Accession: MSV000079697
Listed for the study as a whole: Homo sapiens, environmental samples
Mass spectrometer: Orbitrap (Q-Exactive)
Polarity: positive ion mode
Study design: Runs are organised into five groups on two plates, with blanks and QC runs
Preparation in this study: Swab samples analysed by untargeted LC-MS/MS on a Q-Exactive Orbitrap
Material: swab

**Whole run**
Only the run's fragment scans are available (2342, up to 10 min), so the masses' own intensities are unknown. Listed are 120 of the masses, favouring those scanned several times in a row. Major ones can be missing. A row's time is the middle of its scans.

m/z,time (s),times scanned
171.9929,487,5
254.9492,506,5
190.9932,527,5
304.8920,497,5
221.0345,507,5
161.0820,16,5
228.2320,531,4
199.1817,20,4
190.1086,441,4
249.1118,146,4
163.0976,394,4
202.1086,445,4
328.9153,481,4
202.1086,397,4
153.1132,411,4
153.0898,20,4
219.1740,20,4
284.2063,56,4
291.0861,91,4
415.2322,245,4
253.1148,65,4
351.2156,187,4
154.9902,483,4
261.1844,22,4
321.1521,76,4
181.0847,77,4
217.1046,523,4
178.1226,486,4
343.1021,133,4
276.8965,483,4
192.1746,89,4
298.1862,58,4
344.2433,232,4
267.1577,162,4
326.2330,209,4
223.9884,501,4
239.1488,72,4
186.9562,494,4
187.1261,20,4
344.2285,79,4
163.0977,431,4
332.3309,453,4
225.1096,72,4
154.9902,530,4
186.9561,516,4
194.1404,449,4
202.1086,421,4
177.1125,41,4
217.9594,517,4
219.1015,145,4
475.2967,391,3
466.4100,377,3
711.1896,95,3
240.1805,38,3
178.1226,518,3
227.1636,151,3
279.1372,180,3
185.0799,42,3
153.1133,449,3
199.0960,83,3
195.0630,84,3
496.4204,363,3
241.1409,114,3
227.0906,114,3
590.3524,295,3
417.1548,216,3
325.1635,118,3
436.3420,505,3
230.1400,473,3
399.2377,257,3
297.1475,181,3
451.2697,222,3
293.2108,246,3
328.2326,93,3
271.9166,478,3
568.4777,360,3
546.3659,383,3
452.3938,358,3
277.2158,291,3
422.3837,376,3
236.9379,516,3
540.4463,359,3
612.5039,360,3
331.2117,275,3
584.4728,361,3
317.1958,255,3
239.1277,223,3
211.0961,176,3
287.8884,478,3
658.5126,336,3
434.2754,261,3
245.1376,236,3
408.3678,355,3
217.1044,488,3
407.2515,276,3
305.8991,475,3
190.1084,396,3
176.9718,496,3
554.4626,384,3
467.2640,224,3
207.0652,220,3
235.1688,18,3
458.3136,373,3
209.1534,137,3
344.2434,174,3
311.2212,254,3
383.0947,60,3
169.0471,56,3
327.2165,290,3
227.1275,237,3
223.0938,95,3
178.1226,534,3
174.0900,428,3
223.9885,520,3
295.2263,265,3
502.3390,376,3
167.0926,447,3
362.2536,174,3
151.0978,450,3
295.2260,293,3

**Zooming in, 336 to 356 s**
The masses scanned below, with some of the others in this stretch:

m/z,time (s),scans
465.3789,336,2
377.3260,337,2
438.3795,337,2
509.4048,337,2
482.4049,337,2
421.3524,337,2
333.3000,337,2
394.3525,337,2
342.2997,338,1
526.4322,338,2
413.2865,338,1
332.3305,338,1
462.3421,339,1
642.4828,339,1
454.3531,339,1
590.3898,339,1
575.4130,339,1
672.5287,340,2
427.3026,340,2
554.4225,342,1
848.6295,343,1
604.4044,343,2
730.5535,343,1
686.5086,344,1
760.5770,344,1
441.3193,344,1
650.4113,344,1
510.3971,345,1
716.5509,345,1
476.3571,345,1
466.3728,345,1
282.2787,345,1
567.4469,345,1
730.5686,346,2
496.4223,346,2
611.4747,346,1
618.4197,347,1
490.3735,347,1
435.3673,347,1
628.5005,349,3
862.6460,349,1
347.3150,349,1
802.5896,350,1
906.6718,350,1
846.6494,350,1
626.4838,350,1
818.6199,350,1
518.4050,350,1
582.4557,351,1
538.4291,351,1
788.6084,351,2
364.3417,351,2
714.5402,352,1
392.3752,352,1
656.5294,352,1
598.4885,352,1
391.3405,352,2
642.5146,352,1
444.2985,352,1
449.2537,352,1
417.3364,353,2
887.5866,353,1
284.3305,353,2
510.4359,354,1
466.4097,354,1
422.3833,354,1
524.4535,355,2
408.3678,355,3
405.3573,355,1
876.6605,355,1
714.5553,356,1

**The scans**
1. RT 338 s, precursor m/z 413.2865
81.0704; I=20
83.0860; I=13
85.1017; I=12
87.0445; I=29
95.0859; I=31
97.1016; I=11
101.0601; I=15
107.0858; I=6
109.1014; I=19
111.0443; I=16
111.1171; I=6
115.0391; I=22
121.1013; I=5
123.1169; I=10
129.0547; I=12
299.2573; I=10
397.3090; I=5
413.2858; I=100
Ion formula probably C21H42NaO6+. Another ion of the same compound would help confirm this. Estimated probability 0.68.
Annotated peaks: m/z 81.0704 C6H9+ | m/z 83.0860 C6H11+ | m/z 85.1017 C6H13+ | m/z 87.0445 C4H7O2+ | m/z 95.0859 C7H11+ | m/z 97.1016 C7H13+ | m/z 101.0601 C5H9O2+ | m/z 107.0858 C8H11+ | m/z 109.1014 C8H13+ | m/z 111.0443 C6H7O2+ | m/z 111.1171 C8H15+ | m/z 115.0391 C5H7O3+ | m/z 121.1013 C9H13+ | m/z 123.1169 C9H15+ | m/z 129.0547 C6H9O3+ | m/z 299.2573 C18H35O3+ loss of C3H7NaO3 | m/z 413.2858 precursor

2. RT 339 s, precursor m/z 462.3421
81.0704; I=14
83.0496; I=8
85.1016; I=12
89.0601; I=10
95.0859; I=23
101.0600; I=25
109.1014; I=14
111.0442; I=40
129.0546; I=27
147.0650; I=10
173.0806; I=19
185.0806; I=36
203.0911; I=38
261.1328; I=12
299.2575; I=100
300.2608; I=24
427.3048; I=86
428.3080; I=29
Ion formula probably C24H48NO7+.
Annotated peaks: m/z 81.0704 C6H9+ | m/z 83.0496 C5H7O+ | m/z 85.1016 C6H13+ | m/z 95.0859 C7H11+ | m/z 101.0600 C5H9O2+ | m/z 109.1014 C8H13+ | m/z 111.0442 C6H7O2+ | m/z 129.0546 C6H9O3+ | m/z 147.0650 C6H11O4+ | m/z 173.0806 C8H13O4+ | m/z 185.0806 C9H13O4+ | m/z 203.0911 C9H15O5+ | m/z 261.1328 C12H21O6+ | m/z 299.2575 C18H35O3+ loss of C6H13NO4 | m/z 427.3048 C24H43O6+ loss of H2O + NH3

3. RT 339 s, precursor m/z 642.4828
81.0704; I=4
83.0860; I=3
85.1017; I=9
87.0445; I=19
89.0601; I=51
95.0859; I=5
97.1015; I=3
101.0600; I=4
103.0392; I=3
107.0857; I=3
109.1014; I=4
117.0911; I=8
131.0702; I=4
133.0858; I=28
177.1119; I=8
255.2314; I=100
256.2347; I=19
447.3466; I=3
Small ions: 117.0911 C6H13O2+, 89.0601 C4H9O2+, 87.0445 C4H7O2+, 85.1017 C6H13+.

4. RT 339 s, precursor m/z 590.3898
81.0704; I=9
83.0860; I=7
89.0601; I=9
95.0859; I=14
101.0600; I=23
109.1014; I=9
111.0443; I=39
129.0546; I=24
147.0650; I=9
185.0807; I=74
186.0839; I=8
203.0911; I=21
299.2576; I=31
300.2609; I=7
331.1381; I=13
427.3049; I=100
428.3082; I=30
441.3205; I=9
Ion formula probably C30H56NO10+.
Annotated peaks: m/z 81.0704 C6H9+ | m/z 83.0860 C6H11+ | m/z 89.0601 C4H9O2+ | m/z 95.0859 C7H11+ | m/z 101.0600 C5H9O2+ | m/z 109.1014 C8H13+ | m/z 111.0443 C6H7O2+ | m/z 129.0546 C6H9O3+ | m/z 147.0650 C6H11O4+ | m/z 185.0807 C9H13O4+ | m/z 203.0911 C9H15O5+ | m/z 299.2576 C18H35O3+ | m/z 331.1381 C15H23O8+ | m/z 427.3049 C24H43O6+ loss of C6H13NO4 | m/z 441.3205 C25H45O6+ loss of C5H11NO4

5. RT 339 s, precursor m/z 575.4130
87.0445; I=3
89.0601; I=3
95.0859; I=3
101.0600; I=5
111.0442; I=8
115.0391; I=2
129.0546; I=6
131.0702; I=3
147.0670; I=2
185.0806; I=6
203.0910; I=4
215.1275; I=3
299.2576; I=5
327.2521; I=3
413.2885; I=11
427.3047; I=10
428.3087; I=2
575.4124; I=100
Ion formula probably C29H60NaO9+. Another ion of the same compound would help confirm this. Estimated probability 0.70.
Annotated peaks: m/z 87.0445 C4H7O2+ | m/z 89.0601 C4H9O2+ | m/z 95.0859 C7H11+ | m/z 101.0600 C5H9O2+ | m/z 111.0442 C6H7O2+ | m/z 115.0391 C5H7O3+ | m/z 129.0546 C6H9O3+ | m/z 131.0702 C6H11O3+ | m/z 185.0806 C9H13O4+ | m/z 203.0910 C9H15O5+ | m/z 215.1275 C11H19O4+ | m/z 299.2576 C18H35O3+ | m/z 327.2521 C17H36NaO4+ | m/z 413.2885 C21H42NaO6+ loss of C8H18O3 | m/z 427.3047 C22H44NaO6+ loss of C7H16O3 | m/z 575.4124 precursor

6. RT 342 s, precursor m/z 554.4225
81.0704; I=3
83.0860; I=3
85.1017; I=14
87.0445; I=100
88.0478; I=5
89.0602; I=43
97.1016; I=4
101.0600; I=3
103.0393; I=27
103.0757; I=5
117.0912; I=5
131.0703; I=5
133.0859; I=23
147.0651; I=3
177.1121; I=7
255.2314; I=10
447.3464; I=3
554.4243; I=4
Likely formula C28H56O9 ([M+NH4]+, ion C28H60NO9+). Estimated probability 0.80.
Chance of each structure for C28H56O9 [M+NH4]+: 38% CCCCCCCCCCCCOCCOCCOCCOCCOCCOCCOCCOC(C)=O | 62% something else
Annotated peaks: m/z 85.1017 C6H13+ | m/z 87.0445 C4H7O2+ | m/z 89.0602 C4H9O2+ | m/z 103.0393 C4H7O3+ | m/z 103.0757 C5H11O2+ | m/z 117.0912 C6H13O2+ | m/z 131.0703 C6H11O3+ | m/z 177.1121 C8H17O4+ | m/z 255.2314 C16H31O2+ | m/z 554.4243 precursor

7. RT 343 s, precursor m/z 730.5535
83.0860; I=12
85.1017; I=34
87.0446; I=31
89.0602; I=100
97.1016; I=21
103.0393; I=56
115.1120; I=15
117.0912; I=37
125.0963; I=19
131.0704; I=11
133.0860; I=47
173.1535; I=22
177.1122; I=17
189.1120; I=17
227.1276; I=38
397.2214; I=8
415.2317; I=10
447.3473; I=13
Small ions: 131.0704 C6H11O3+, 117.0912 C6H13O2+, 115.1120 C7H15O+, 103.0393 C4H7O3+, 97.1016 C7H13+, 89.0602 C4H9O2+, 87.0446 C4H7O2+, 85.1017 C6H13+, 83.0860 C6H11+.

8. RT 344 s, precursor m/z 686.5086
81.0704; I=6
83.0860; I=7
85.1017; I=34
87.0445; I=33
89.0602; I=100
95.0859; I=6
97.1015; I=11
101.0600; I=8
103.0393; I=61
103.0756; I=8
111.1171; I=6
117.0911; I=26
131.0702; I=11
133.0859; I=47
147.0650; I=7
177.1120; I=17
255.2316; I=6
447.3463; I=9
Small ions: 131.0702 C6H11O3+, 117.0911 C6H13O2+, 111.1171 C8H15+, 103.0756 C5H11O2+, 103.0393 C4H7O3+, 101.0600 C5H9O2+, 97.1015 C7H13+, 95.0859 C7H11+, 89.0602 C4H9O2+, 87.0445 C4H7O2+, 85.1017 C6H13+, 83.0860 C6H11+, 81.0704 C6H9+.

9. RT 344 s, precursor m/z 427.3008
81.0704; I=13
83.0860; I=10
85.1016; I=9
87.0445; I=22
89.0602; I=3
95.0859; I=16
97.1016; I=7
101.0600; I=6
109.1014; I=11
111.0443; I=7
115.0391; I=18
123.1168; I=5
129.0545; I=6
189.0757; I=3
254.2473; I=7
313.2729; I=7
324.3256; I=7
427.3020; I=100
Small ions: 123.1168 C9H15+, 115.0391 C5H7O3+, 111.0443 C6H7O2+, 109.1014 C8H13+, 101.0600 C5H9O2+, 97.1016 C7H13+, 95.0859 C7H11+, 89.0602 C4H9O2+, 87.0445 C4H7O2+, 85.1016 C6H13+, 83.0860 C6H11+, 81.0704 C6H9+.

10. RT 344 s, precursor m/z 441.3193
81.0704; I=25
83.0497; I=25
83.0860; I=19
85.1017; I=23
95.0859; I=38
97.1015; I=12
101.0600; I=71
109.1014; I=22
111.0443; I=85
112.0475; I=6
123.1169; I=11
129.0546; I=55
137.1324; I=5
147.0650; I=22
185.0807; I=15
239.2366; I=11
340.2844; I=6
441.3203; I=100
Ion formula probably C25H45O6+. May be an in-source fragment. Estimated probability 0.51.
Annotated peaks: m/z 81.0704 C6H9+ | m/z 83.0497 C5H7O+ | m/z 83.0860 C6H11+ | m/z 85.1017 C6H13+ | m/z 95.0859 C7H11+ | m/z 97.1015 C7H13+ | m/z 101.0600 C5H9O2+ | m/z 109.1014 C8H13+ | m/z 111.0443 C6H7O2+ | m/z 123.1169 C9H15+ | m/z 129.0546 C6H9O3+ | m/z 137.1324 C10H17+ | m/z 147.0650 C6H11O4+ | m/z 185.0807 C9H13O4+ | m/z 239.2366 C16H31O+ | m/z 441.3203 precursor

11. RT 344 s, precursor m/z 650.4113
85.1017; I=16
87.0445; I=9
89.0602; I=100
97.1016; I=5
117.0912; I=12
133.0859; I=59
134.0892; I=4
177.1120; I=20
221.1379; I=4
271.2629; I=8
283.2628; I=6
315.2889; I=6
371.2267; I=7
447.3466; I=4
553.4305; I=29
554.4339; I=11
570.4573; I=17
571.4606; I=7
Tentatively CCCCCCCCCCCCCOCCOCCOCCOCCOCCOCCOCCOCCOS(=O)(=O)O or a related isomer (C29H60O12S, [M+NH4]+). Estimated probability 0.51.
Chance of each structure for C29H60O12S [M+NH4]+: 40% CCCCCCCCCCCCCOCCOCCOCCOCCOCCOCCOCCOCCOS(=O)(=O)O | 60% something else
Annotated peaks: m/z 85.1017 C6H13+ | m/z 87.0445 C4H7O2+ | m/z 89.0602 C4H9O2+ | m/z 97.1016 C7H13+ | m/z 117.0912 C6H13O2+ | m/z 177.1120 C8H17O4+ | m/z 221.1379 C10H21O5+ | m/z 271.2629 C17H35O2+ | m/z 283.2628 C18H35O2+ | m/z 315.2889 C19H39O3+ | m/z 371.2267 C16H35O9+ | m/z 553.4305 C29H61O9+ loss of H3NO3S

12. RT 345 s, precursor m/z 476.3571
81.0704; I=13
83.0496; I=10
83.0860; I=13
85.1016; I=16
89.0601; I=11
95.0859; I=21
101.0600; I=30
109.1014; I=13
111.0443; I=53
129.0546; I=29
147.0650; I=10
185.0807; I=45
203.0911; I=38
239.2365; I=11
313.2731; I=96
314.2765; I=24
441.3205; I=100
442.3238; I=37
Ion formula probably C25H50NO7+.
Annotated peaks: m/z 81.0704 C6H9+ | m/z 83.0496 C5H7O+ | m/z 83.0860 C6H11+ | m/z 85.1016 C6H13+ | m/z 95.0859 C7H11+ | m/z 101.0600 C5H9O2+ | m/z 109.1014 C8H13+ | m/z 111.0443 C6H7O2+ | m/z 129.0546 C6H9O3+ | m/z 147.0650 C6H11O4+ | m/z 185.0807 C9H13O4+ | m/z 203.0911 C9H15O5+ | m/z 239.2365 C16H31O+ | m/z 313.2731 C19H37O3+ loss of C6H13NO4 | m/z 441.3205 C25H45O6+ loss of H2O + NH3

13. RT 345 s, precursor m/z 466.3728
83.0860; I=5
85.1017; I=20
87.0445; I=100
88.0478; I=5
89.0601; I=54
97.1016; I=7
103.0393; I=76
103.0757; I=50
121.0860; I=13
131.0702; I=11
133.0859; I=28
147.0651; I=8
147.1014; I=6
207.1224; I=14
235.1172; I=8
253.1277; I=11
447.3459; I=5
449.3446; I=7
Ion formula probably C24H52NO7+. Estimated probability 0.52.
Chance of each structure for C24H48O7 [M+NH4]+: 31% CCCCCCCCCCCCCCOCCOCCOCCOCCOCC(=O)O | 69% something else
Annotated peaks: m/z 83.0860 C6H11+ | m/z 85.1017 C6H13+ | m/z 87.0445 C4H7O2+ | m/z 97.1016 C7H13+ | m/z 103.0393 C4H7O3+ | m/z 103.0757 C5H11O2+ | m/z 121.0860 C5H13O3+ | m/z 131.0702 C6H11O3+ | m/z 147.0651 C6H11O4+ | m/z 147.1014 C7H15O3+ | m/z 207.1224 C9H19O5+ | m/z 235.1172 C10H19O6+ | m/z 253.1277 C10H21O7+

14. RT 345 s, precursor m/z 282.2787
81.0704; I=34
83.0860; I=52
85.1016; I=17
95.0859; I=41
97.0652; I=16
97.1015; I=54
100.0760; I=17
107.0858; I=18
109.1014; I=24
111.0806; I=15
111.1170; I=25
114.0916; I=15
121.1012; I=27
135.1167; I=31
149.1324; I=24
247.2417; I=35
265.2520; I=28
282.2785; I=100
Tentatively the lipid FA 18:1 amide (C18H35NO, [M+H]+). Estimated probability 0.64.
Annotated peaks: m/z 81.0704 C6H9+ | m/z 83.0860 C6H11+ loss of C12H25NO | m/z 85.1016 C6H13+ loss of C12H23NO | m/z 95.0859 C7H11+ loss of C11H25NO | m/z 97.0652 C6H9O+ loss of C12H27N | m/z 97.1015 C7H13+ loss of C11H23NO | m/z 100.0760 C5H10NO+ loss of C13H26 | m/z 107.0858 C8H11+ | m/z 109.1014 C8H13+ loss of C10H23NO | m/z 111.0806 C7H11O+ loss of C11H25N | m/z 111.1170 C8H15+ loss of C10H21NO | m/z 114.0916 C6H12NO+ loss of C12H24 | m/z 121.1012 C9H13+ | m/z 135.1167 C10H15+ | m/z 149.1324 C11H17+ | m/z 247.2417 C18H31+ loss of H2O + NH3 | m/z 265.2520 C18H33O+ loss of NH3 | m/z 282.2785 precursor

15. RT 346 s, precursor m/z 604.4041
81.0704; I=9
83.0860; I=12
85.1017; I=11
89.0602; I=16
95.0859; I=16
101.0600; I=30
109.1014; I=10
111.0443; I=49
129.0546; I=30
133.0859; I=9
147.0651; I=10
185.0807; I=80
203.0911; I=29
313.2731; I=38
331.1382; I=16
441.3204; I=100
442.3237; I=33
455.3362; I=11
Ion formula probably C31H58NO10+.
Annotated peaks: m/z 81.0704 C6H9+ | m/z 83.0860 C6H11+ | m/z 85.1017 C6H13+ | m/z 89.0602 C4H9O2+ | m/z 95.0859 C7H11+ | m/z 101.0600 C5H9O2+ | m/z 109.1014 C8H13+ | m/z 111.0443 C6H7O2+ | m/z 129.0546 C6H9O3+ | m/z 147.0651 C6H11O4+ | m/z 185.0807 C9H13O4+ | m/z 203.0911 C9H15O5+ | m/z 313.2731 C19H37O3+ | m/z 331.1382 C15H23O8+ | m/z 441.3204 C25H45O6+ loss of C6H13NO4 | m/z 455.3362 C26H47O6+ loss of C5H11NO4

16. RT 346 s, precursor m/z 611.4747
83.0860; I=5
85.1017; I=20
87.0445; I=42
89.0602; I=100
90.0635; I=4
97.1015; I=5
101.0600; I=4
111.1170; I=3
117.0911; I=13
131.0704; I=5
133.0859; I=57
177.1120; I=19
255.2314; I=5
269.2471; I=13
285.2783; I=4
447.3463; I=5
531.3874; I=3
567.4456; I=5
Small ions: 117.0911 C6H13O2+, 89.0602 C4H9O2+, 87.0445 C4H7O2+, 85.1017 C6H13+, 83.0860 C6H11+.

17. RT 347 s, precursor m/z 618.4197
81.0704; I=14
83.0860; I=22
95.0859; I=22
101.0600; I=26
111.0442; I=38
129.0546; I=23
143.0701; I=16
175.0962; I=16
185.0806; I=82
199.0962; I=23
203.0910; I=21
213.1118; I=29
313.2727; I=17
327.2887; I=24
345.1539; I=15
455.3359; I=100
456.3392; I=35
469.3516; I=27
Ion formula probably C32H60NO10+.
Annotated peaks: m/z 81.0704 C6H9+ | m/z 83.0860 C6H11+ | m/z 95.0859 C7H11+ | m/z 101.0600 C5H9O2+ | m/z 111.0442 C6H7O2+ | m/z 129.0546 C6H9O3+ | m/z 143.0701 C7H11O3+ | m/z 175.0962 C8H15O4+ | m/z 185.0806 C9H13O4+ | m/z 199.0962 C10H15O4+ | m/z 203.0910 C9H15O5+ | m/z 213.1118 C11H17O4+ | m/z 327.2887 C20H39O3+ | m/z 345.1539 C16H25O8+ | m/z 455.3359 C26H47O6+ loss of C6H13NO4 | m/z 469.3516 C27H49O6+ loss of C5H11NO4

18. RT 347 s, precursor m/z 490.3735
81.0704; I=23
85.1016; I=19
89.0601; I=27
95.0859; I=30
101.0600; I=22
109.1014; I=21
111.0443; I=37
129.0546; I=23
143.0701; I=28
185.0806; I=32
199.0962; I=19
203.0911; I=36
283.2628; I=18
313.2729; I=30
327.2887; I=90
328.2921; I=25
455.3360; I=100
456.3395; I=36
Ion formula probably C26H52NO7+. Estimated probability 0.75.
Annotated peaks: m/z 81.0704 C6H9+ | m/z 85.1016 C6H13+ | m/z 95.0859 C7H11+ | m/z 101.0600 C5H9O2+ | m/z 109.1014 C8H13+ | m/z 111.0443 C6H7O2+ | m/z 129.0546 C6H9O3+ | m/z 143.0701 C7H11O3+ | m/z 185.0806 C9H13O4+ | m/z 199.0962 C10H15O4+ | m/z 203.0911 C9H15O5+ | m/z 283.2628 C18H35O2+ | m/z 313.2729 C19H37O3+ loss of C7H15NO4 | m/z 327.2887 C20H39O3+ loss of C6H13NO4 | m/z 455.3360 C26H47O6+ loss of H2O + NH3

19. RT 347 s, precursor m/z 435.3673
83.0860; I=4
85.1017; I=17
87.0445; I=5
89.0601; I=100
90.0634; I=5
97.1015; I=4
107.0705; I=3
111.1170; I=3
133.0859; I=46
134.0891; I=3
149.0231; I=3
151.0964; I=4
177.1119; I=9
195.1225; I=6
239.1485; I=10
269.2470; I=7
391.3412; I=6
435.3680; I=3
Tentatively CCCCCCCCCCCCCCOCCOCCOCCOCCOCCO or a related isomer (C24H50O6, [M+H]+). Estimated probability 0.56.
Annotated peaks: m/z 85.1017 C6H13+ | m/z 87.0445 C4H7O2+ | m/z 97.1015 C7H13+ | m/z 151.0964 C6H15O4+ | m/z 195.1225 C8H19O5+ | m/z 239.1485 C10H23O6+ loss of C14H28 | m/z 391.3412 C22H47O5+ loss of C2H4O | m/z 435.3680 precursor

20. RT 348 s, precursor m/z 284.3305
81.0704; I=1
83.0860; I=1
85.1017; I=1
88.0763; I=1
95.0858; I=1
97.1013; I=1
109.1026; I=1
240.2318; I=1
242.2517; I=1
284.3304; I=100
Ion formula probably C19H42N+.

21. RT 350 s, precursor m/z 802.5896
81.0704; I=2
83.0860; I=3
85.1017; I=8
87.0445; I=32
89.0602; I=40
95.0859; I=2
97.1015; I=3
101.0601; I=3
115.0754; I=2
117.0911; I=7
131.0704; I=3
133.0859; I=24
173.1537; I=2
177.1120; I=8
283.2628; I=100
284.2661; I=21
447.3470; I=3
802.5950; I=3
Likely formula C40H80O14 ([M+NH4]+, ion C40H84NO14+). A better scan would help confirm this. Estimated probability 0.70.
Chance of each structure for C40H80O14 [M+NH4]+: 37% CCCCCCCCCCCCCCCCOCCOCCOCCOCCOCCOCCOCCOCCOCCOCCOCCOCC(=O)O | 63% something else
Annotated peaks: m/z 85.1017 C6H13+ | m/z 87.0445 C4H7O2+ | m/z 89.0602 C4H9O2+ | m/z 117.0911 C6H13O2+ | m/z 177.1120 C8H17O4+ | m/z 283.2628 C18H35O2+ | m/z 802.5950 precursor

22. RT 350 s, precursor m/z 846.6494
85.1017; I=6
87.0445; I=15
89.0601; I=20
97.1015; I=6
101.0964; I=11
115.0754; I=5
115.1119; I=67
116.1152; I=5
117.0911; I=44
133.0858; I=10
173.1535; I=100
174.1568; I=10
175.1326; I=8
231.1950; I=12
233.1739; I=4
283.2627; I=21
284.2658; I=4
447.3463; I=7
Likely formula C43H88O14 ([M+NH4]+, ion C43H92NO14+). Estimated probability 0.81.
Chance of each structure for C43H88O14 [M+NH4]+: 17% CCCCOCC(C)OCC(C)OCC(C)OCC(C)OCC(C)OCC(C)OCC(C)OCC(C)OCC(C)OCC(C)OCC(C)OCC(C)OCC(C)O (in silico) | 9% CCCCOC(C)COC(C)COC(C)COC(C)COC(C)COC(C)COC(C)COC(C)COC(C)COC(C)COC(C)COC(C)COC(C)CO | 74% something else
Annotated peaks: m/z 85.1017 C6H13+ | m/z 87.0445 C4H7O2+ | m/z 89.0601 C4H9O2+ | m/z 97.1015 C7H13+ | m/z 101.0964 C6H13O+ | m/z 115.0754 C6H11O2+ | m/z 115.1119 C7H15O+ | m/z 117.0911 C6H13O2+ | m/z 173.1535 C10H21O2+ | m/z 175.1326 C9H19O3+ | m/z 231.1950 C13H27O3+ | m/z 283.2627 C18H35O2+ | m/z 447.3463 C28H47O4+

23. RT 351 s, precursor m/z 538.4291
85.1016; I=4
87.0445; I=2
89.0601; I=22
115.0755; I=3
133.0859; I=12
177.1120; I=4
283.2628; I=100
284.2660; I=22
Tentatively CCCCCCCCCCCCCCCC(=O)OCCOCCOCCOCCOCCOCCO or a related isomer (C28H56O8, [M+NH4]+). Estimated probability 0.63.
Annotated peaks: m/z 283.2628 C18H35O2+

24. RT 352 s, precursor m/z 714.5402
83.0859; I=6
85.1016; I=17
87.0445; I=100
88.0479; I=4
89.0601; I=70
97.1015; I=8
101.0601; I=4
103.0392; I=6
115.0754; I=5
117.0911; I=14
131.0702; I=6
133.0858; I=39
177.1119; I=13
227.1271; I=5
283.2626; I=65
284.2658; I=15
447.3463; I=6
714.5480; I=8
Small ions: 131.0702 C6H11O3+, 117.0911 C6H13O2+, 103.0392 C4H7O3+, 97.1015 C7H13+, 89.0601 C4H9O2+, 87.0445 C4H7O2+, 85.1016 C6H13+, 83.0859 C6H11+.

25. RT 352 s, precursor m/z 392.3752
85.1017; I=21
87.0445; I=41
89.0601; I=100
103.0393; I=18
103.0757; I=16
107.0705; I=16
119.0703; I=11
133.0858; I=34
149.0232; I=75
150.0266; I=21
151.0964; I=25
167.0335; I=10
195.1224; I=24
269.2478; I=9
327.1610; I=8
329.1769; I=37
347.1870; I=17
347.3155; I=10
Small ions: 119.0703 C5H11O3+, 107.0705 C4H11O3+, 103.0757 C5H11O2+, 103.0393 C4H7O3+, 89.0601 C4H9O2+, 87.0445 C4H7O2+, 85.1017 C6H13+.

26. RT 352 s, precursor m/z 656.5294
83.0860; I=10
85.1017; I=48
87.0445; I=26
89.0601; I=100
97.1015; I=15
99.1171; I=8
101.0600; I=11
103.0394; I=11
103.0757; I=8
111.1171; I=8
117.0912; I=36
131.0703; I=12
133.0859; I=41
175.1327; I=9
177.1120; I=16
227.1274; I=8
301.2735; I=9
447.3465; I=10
Tentatively CCCCCCCCCCCCCCCCOCCOCCOCCOCCOCCOCCOCCOCCOCCO or a related isomer (C34H70O10, [M+NH4]+). Estimated probability 0.52.
Annotated peaks: m/z 83.0860 C6H11+ | m/z 85.1017 C6H13+ | m/z 87.0445 C4H7O2+ | m/z 97.1015 C7H13+ | m/z 99.1171 C7H15+ | m/z 101.0600 C5H9O2+ | m/z 103.0394 C4H7O3+ | m/z 103.0757 C5H11O2+ | m/z 111.1171 C8H15+ | m/z 117.0912 C6H13O2+ | m/z 131.0703 C6H11O3+ | m/z 175.1327 C9H19O3+ | m/z 227.1274 C12H19O4+ | m/z 301.2735 C18H37O3+

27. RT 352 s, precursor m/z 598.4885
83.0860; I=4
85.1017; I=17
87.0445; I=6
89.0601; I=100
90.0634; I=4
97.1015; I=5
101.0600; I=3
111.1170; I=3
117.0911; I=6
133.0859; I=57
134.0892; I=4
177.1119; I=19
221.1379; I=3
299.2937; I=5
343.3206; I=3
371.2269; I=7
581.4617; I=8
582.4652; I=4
Tentatively CCCCCCCCCCCCCCCOCCOCCOCCOCCOCCOCCOCCOCCO or a related isomer (C31H64O9, [M+NH4]+). Estimated probability 0.68.
Annotated peaks: m/z 85.1017 C6H13+ | m/z 87.0445 C4H7O2+ | m/z 97.1015 C7H13+ | m/z 117.0911 C6H13O2+ | m/z 299.2937 C19H39O2+ | m/z 371.2269 C16H35O9+ | m/z 581.4617 C31H65O9+ loss of NH3

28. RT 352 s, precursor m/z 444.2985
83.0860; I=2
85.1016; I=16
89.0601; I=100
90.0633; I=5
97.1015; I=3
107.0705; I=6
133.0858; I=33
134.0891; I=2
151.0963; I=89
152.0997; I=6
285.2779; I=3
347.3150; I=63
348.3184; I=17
Likely 2-[2-(2-tetradecoxyethoxy)ethoxy]ethyl hydrogen sulfate, CCCCCCCCCCCCCCOCCOCCOCCOS(=O)(=O)O or a close isomer (C20H42O7S, [M+NH4]+). Estimated probability 0.72.
Annotated peaks: m/z 85.1016 C6H13+ | m/z 89.0601 C4H9O2+ | m/z 107.0705 C4H11O3+ | m/z 151.0963 C6H15O4+ | m/z 347.3150 C20H43O4+ loss of H3NO3S

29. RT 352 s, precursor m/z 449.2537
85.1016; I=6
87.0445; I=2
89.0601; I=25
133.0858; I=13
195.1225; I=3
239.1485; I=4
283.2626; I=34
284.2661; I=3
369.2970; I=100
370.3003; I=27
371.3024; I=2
Elutes with scan 28, and the two masses fit one molecule, C20H42O7S, as [M+NH4]+ there and [M+Na]+ here. Likely 2-[2-(2-tetradecoxyethoxy)ethoxy]ethyl hydrogen sulfate, CCCCCCCCCCCCCCOCCOCCOCCOS(=O)(=O)O or a close isomer (C20H42O7S, [M+Na]+). Estimated probability 0.75.
Annotated peaks: m/z 85.1016 C6H13+ | m/z 89.0601 C4H9O2+ | m/z 283.2626 C18H35O2+ | m/z 369.2970 C20H42NaO4+ loss of SO3

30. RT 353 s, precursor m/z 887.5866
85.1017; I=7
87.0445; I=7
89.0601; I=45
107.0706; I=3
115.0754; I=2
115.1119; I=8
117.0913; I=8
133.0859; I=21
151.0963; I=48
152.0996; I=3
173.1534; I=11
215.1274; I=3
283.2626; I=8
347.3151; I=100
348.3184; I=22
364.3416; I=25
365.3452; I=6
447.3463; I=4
Small ions: 117.0913 C6H13O2+, 115.1119 C7H15O+, 89.0601 C4H9O2+, 87.0445 C4H7O2+, 85.1017 C6H13+.

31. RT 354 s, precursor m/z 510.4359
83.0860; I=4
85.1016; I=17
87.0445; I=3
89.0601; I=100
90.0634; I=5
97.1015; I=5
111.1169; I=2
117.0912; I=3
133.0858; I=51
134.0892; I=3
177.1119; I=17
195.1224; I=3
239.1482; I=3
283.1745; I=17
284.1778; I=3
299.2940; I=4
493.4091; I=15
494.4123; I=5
Tentatively CCCCCCCCCCCCCCCOCCOCCOCCOCCOCCOCCO or a related isomer (C27H56O7, [M+NH4]+). Estimated probability 0.51.
Annotated peaks: m/z 85.1016 C6H13+ | m/z 97.1015 C7H13+ | m/z 283.1745 C12H27O7+ | m/z 493.4091 C27H57O7+ loss of NH3

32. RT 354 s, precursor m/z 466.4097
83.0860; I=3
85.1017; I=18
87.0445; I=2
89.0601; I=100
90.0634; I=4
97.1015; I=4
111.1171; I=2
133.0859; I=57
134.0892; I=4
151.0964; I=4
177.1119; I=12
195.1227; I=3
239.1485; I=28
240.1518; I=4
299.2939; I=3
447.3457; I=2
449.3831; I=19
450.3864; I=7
Tentatively CCCCCCCCCCCCCCCOCCOCCOCCOCCOCCO or a related isomer (C25H52O6, [M+NH4]+). Estimated probability 0.54.
Annotated peaks: m/z 85.1017 C6H13+ | m/z 97.1015 C7H13+ | m/z 151.0964 C6H15O4+ | m/z 239.1485 C10H23O6+ | m/z 449.3831 C25H53O6+ loss of NH3

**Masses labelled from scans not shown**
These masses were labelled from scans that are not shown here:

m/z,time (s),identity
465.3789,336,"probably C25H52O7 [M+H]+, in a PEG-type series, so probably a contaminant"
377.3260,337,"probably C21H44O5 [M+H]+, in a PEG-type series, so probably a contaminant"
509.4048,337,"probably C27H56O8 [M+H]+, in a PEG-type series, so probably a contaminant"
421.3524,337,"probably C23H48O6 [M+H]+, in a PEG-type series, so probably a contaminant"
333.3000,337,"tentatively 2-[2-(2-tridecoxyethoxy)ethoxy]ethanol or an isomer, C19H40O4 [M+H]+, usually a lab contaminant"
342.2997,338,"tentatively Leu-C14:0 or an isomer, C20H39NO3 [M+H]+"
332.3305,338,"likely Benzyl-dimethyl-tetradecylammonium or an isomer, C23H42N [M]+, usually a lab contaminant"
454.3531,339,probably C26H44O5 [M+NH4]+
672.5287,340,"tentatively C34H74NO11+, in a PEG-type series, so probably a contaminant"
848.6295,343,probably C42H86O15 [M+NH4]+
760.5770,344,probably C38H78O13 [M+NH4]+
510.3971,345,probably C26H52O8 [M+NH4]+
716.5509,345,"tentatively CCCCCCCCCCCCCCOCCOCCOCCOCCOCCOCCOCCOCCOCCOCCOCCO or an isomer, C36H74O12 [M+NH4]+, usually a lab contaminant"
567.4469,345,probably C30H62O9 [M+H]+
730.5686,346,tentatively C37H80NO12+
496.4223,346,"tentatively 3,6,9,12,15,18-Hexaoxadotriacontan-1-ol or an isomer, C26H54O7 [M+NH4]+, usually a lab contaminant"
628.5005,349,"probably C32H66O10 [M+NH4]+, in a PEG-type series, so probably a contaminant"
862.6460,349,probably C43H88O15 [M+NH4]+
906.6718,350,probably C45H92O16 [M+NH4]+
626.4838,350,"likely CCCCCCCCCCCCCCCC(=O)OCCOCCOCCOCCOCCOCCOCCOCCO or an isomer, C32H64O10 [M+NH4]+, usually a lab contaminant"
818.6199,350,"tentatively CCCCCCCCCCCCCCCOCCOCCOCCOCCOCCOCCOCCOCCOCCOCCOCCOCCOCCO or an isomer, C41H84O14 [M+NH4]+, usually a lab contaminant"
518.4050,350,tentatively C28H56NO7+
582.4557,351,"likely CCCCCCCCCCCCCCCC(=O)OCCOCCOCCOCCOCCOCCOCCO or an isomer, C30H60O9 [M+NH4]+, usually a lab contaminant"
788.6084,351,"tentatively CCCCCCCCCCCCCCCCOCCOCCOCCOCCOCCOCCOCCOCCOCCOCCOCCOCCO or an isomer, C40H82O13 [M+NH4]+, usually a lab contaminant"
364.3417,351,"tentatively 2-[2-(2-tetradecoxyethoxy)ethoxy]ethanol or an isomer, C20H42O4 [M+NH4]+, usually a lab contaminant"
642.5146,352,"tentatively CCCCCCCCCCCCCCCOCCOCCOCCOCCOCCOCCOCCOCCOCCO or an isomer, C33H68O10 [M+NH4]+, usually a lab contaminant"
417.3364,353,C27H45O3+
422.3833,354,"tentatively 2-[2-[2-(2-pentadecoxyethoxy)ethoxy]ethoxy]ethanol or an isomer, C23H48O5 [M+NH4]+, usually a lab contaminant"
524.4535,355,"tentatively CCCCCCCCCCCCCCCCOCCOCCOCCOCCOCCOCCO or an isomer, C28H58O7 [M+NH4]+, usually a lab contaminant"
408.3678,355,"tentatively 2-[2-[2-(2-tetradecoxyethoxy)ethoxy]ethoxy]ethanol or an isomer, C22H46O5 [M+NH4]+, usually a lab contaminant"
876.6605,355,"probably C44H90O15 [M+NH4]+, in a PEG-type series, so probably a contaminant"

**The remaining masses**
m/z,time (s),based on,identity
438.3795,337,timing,"probably [M+NH4]+ of the molecule that gives 421.3524 (C23H48O6), in a PEG-type series, so probably a contaminant"
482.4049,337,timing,"probably [M+NH4]+ of the molecule that gives 465.3789 (C25H52O7), in a PEG-type series, so probably a contaminant"
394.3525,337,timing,"probably [M+NH4]+ of the molecule that gives 377.3260 (C21H44O5), in a PEG-type series, so probably a contaminant"
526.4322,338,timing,"probably [M+NH4]+ of the molecule that gives 509.4048 (C27H56O8), in a PEG-type series, so probably a contaminant"
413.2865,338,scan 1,tentatively C21H42NaO6+
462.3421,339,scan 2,tentatively C24H48NO7+
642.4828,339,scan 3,unknown
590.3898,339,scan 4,tentatively C30H56NO10+
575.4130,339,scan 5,tentatively C29H60NaO9+
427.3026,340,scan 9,unknown
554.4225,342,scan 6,probably C28H56O9 [M+NH4]+
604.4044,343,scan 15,tentatively C31H58NO10+
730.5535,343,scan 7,unknown
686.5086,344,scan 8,unknown
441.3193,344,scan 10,tentatively C25H45O6+
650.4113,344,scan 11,"tentatively CCCCCCCCCCCCCOCCOCCOCCOCCOCCOCCOCCOCCOS(=O)(=O)O or an isomer, C29H60O12S [M+NH4]+, usually a lab contaminant"
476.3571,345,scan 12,tentatively C25H50NO7+
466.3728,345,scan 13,tentatively C24H52NO7+
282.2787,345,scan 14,"tentatively FA 18:1 amide, C18H35NO [M+H]+, usually a lab contaminant"
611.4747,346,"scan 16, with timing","probably [M+H]+ of the molecule that gives 628.5005 (C32H66O10), in a PEG-type series, so probably a contaminant"
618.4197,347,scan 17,tentatively C32H60NO10+
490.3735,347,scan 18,tentatively C26H52NO7+
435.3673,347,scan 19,"tentatively CCCCCCCCCCCCCCOCCOCCOCCOCCOCCO or an isomer, C24H50O6 [M+H]+, usually a lab contaminant"
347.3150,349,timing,"probably [M+H]+ of the molecule that gives 364.3417 (tentatively 2-[2-(2-tetradecoxyethoxy)ethoxy]ethanol or an isomer), usually a lab contaminant"
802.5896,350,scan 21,probably C40H80O14 [M+NH4]+
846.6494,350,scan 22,probably C43H88O14 [M+NH4]+
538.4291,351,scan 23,"tentatively CCCCCCCCCCCCCCCC(=O)OCCOCCOCCOCCOCCOCCO or an isomer, C28H56O8 [M+NH4]+, usually a lab contaminant"
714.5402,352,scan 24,unknown
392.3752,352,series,"likely a PEG-type polymer or detergent, in a series with steps of C2H4O"
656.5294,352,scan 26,"tentatively CCCCCCCCCCCCCCCCOCCOCCOCCOCCOCCOCCOCCOCCOCCO or an isomer, C34H70O10 [M+NH4]+, usually a lab contaminant"
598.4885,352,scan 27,"tentatively CCCCCCCCCCCCCCCOCCOCCOCCOCCOCCOCCOCCOCCO or an isomer, C31H64O9 [M+NH4]+, usually a lab contaminant"
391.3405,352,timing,"probably [M+H]+ of the molecule that gives 408.3678 (C22H46O5), usually a lab contaminant"
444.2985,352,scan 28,"likely 2-[2-(2-tetradecoxyethoxy)ethoxy]ethyl hydrogen sulfate or an isomer, C20H42O7S [M+NH4]+, usually a lab contaminant"
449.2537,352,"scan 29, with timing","probably [M+Na]+ of the molecule that gives 444.2985 (C20H42O7S), usually a lab contaminant"
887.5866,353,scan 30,unknown
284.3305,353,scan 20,tentatively C19H42N+
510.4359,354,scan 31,"tentatively CCCCCCCCCCCCCCCOCCOCCOCCOCCOCCOCCO or an isomer, C27H56O7 [M+NH4]+, usually a lab contaminant"
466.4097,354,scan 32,"tentatively CCCCCCCCCCCCCCCOCCOCCOCCOCCOCCO or an isomer, C25H52O6 [M+NH4]+, usually a lab contaminant"
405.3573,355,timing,"probably [M+H]+ of the molecule that gives 422.3833 (C23H48O5), usually a lab contaminant"
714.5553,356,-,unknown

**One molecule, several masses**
- At 336 s, 2 masses probably come from one molecule, C25H52O7, in a PEG-type series, so probably a contaminant: 465.3789 [M+H]+ and 482.4049 [M+NH4]+.
- At 337 s, 2 masses probably come from one molecule, C21H44O5, in a PEG-type series, so probably a contaminant: 377.3260 [M+H]+ and 394.3525 [M+NH4]+.
- At 337 s, 2 masses probably come from one molecule, C27H56O8, in a PEG-type series, so probably a contaminant: 509.4048 [M+H]+ and 526.4322 [M+NH4]+.
- At 337 s, 2 masses probably come from one molecule, C23H48O6, in a PEG-type series, so probably a contaminant: 421.3524 [M+H]+ and 438.3795 [M+NH4]+.
- At 349 s, 2 masses probably come from one molecule, C32H66O10, in a PEG-type series, so probably a contaminant: 628.5005 [M+NH4]+ and 611.4747 [M+H]+.
- At 351 s, 2 masses probably come from one molecule, tentatively 2-[2-(2-tetradecoxyethoxy)ethoxy]ethanol or an isomer (C20H42O4), usually a lab contaminant: 364.3417 [M+NH4]+ and 347.3150 [M+H]+.
- At 352 s, 2 masses probably come from one molecule, likely 2-[2-(2-tetradecoxyethoxy)ethoxy]ethyl hydrogen sulfate or an isomer (C20H42O7S), usually a lab contaminant: 444.2985 [M+NH4]+ and 449.2537 [M+Na]+.
- At 354 s, 2 masses probably come from one molecule, tentatively 2-[2-[2-(2-pentadecoxyethoxy)ethoxy]ethoxy]ethanol or an isomer (C23H48O5), usually a lab contaminant: 422.3833 [M+NH4]+ and 405.3573 [M+H]+.
- At 355 s, 2 masses probably come from one molecule, tentatively 2-[2-[2-(2-tetradecoxyethoxy)ethoxy]ethoxy]ethanol or an isomer (C22H46O5), usually a lab contaminant: 408.3678 [M+NH4]+ and 391.3405 [M+H]+.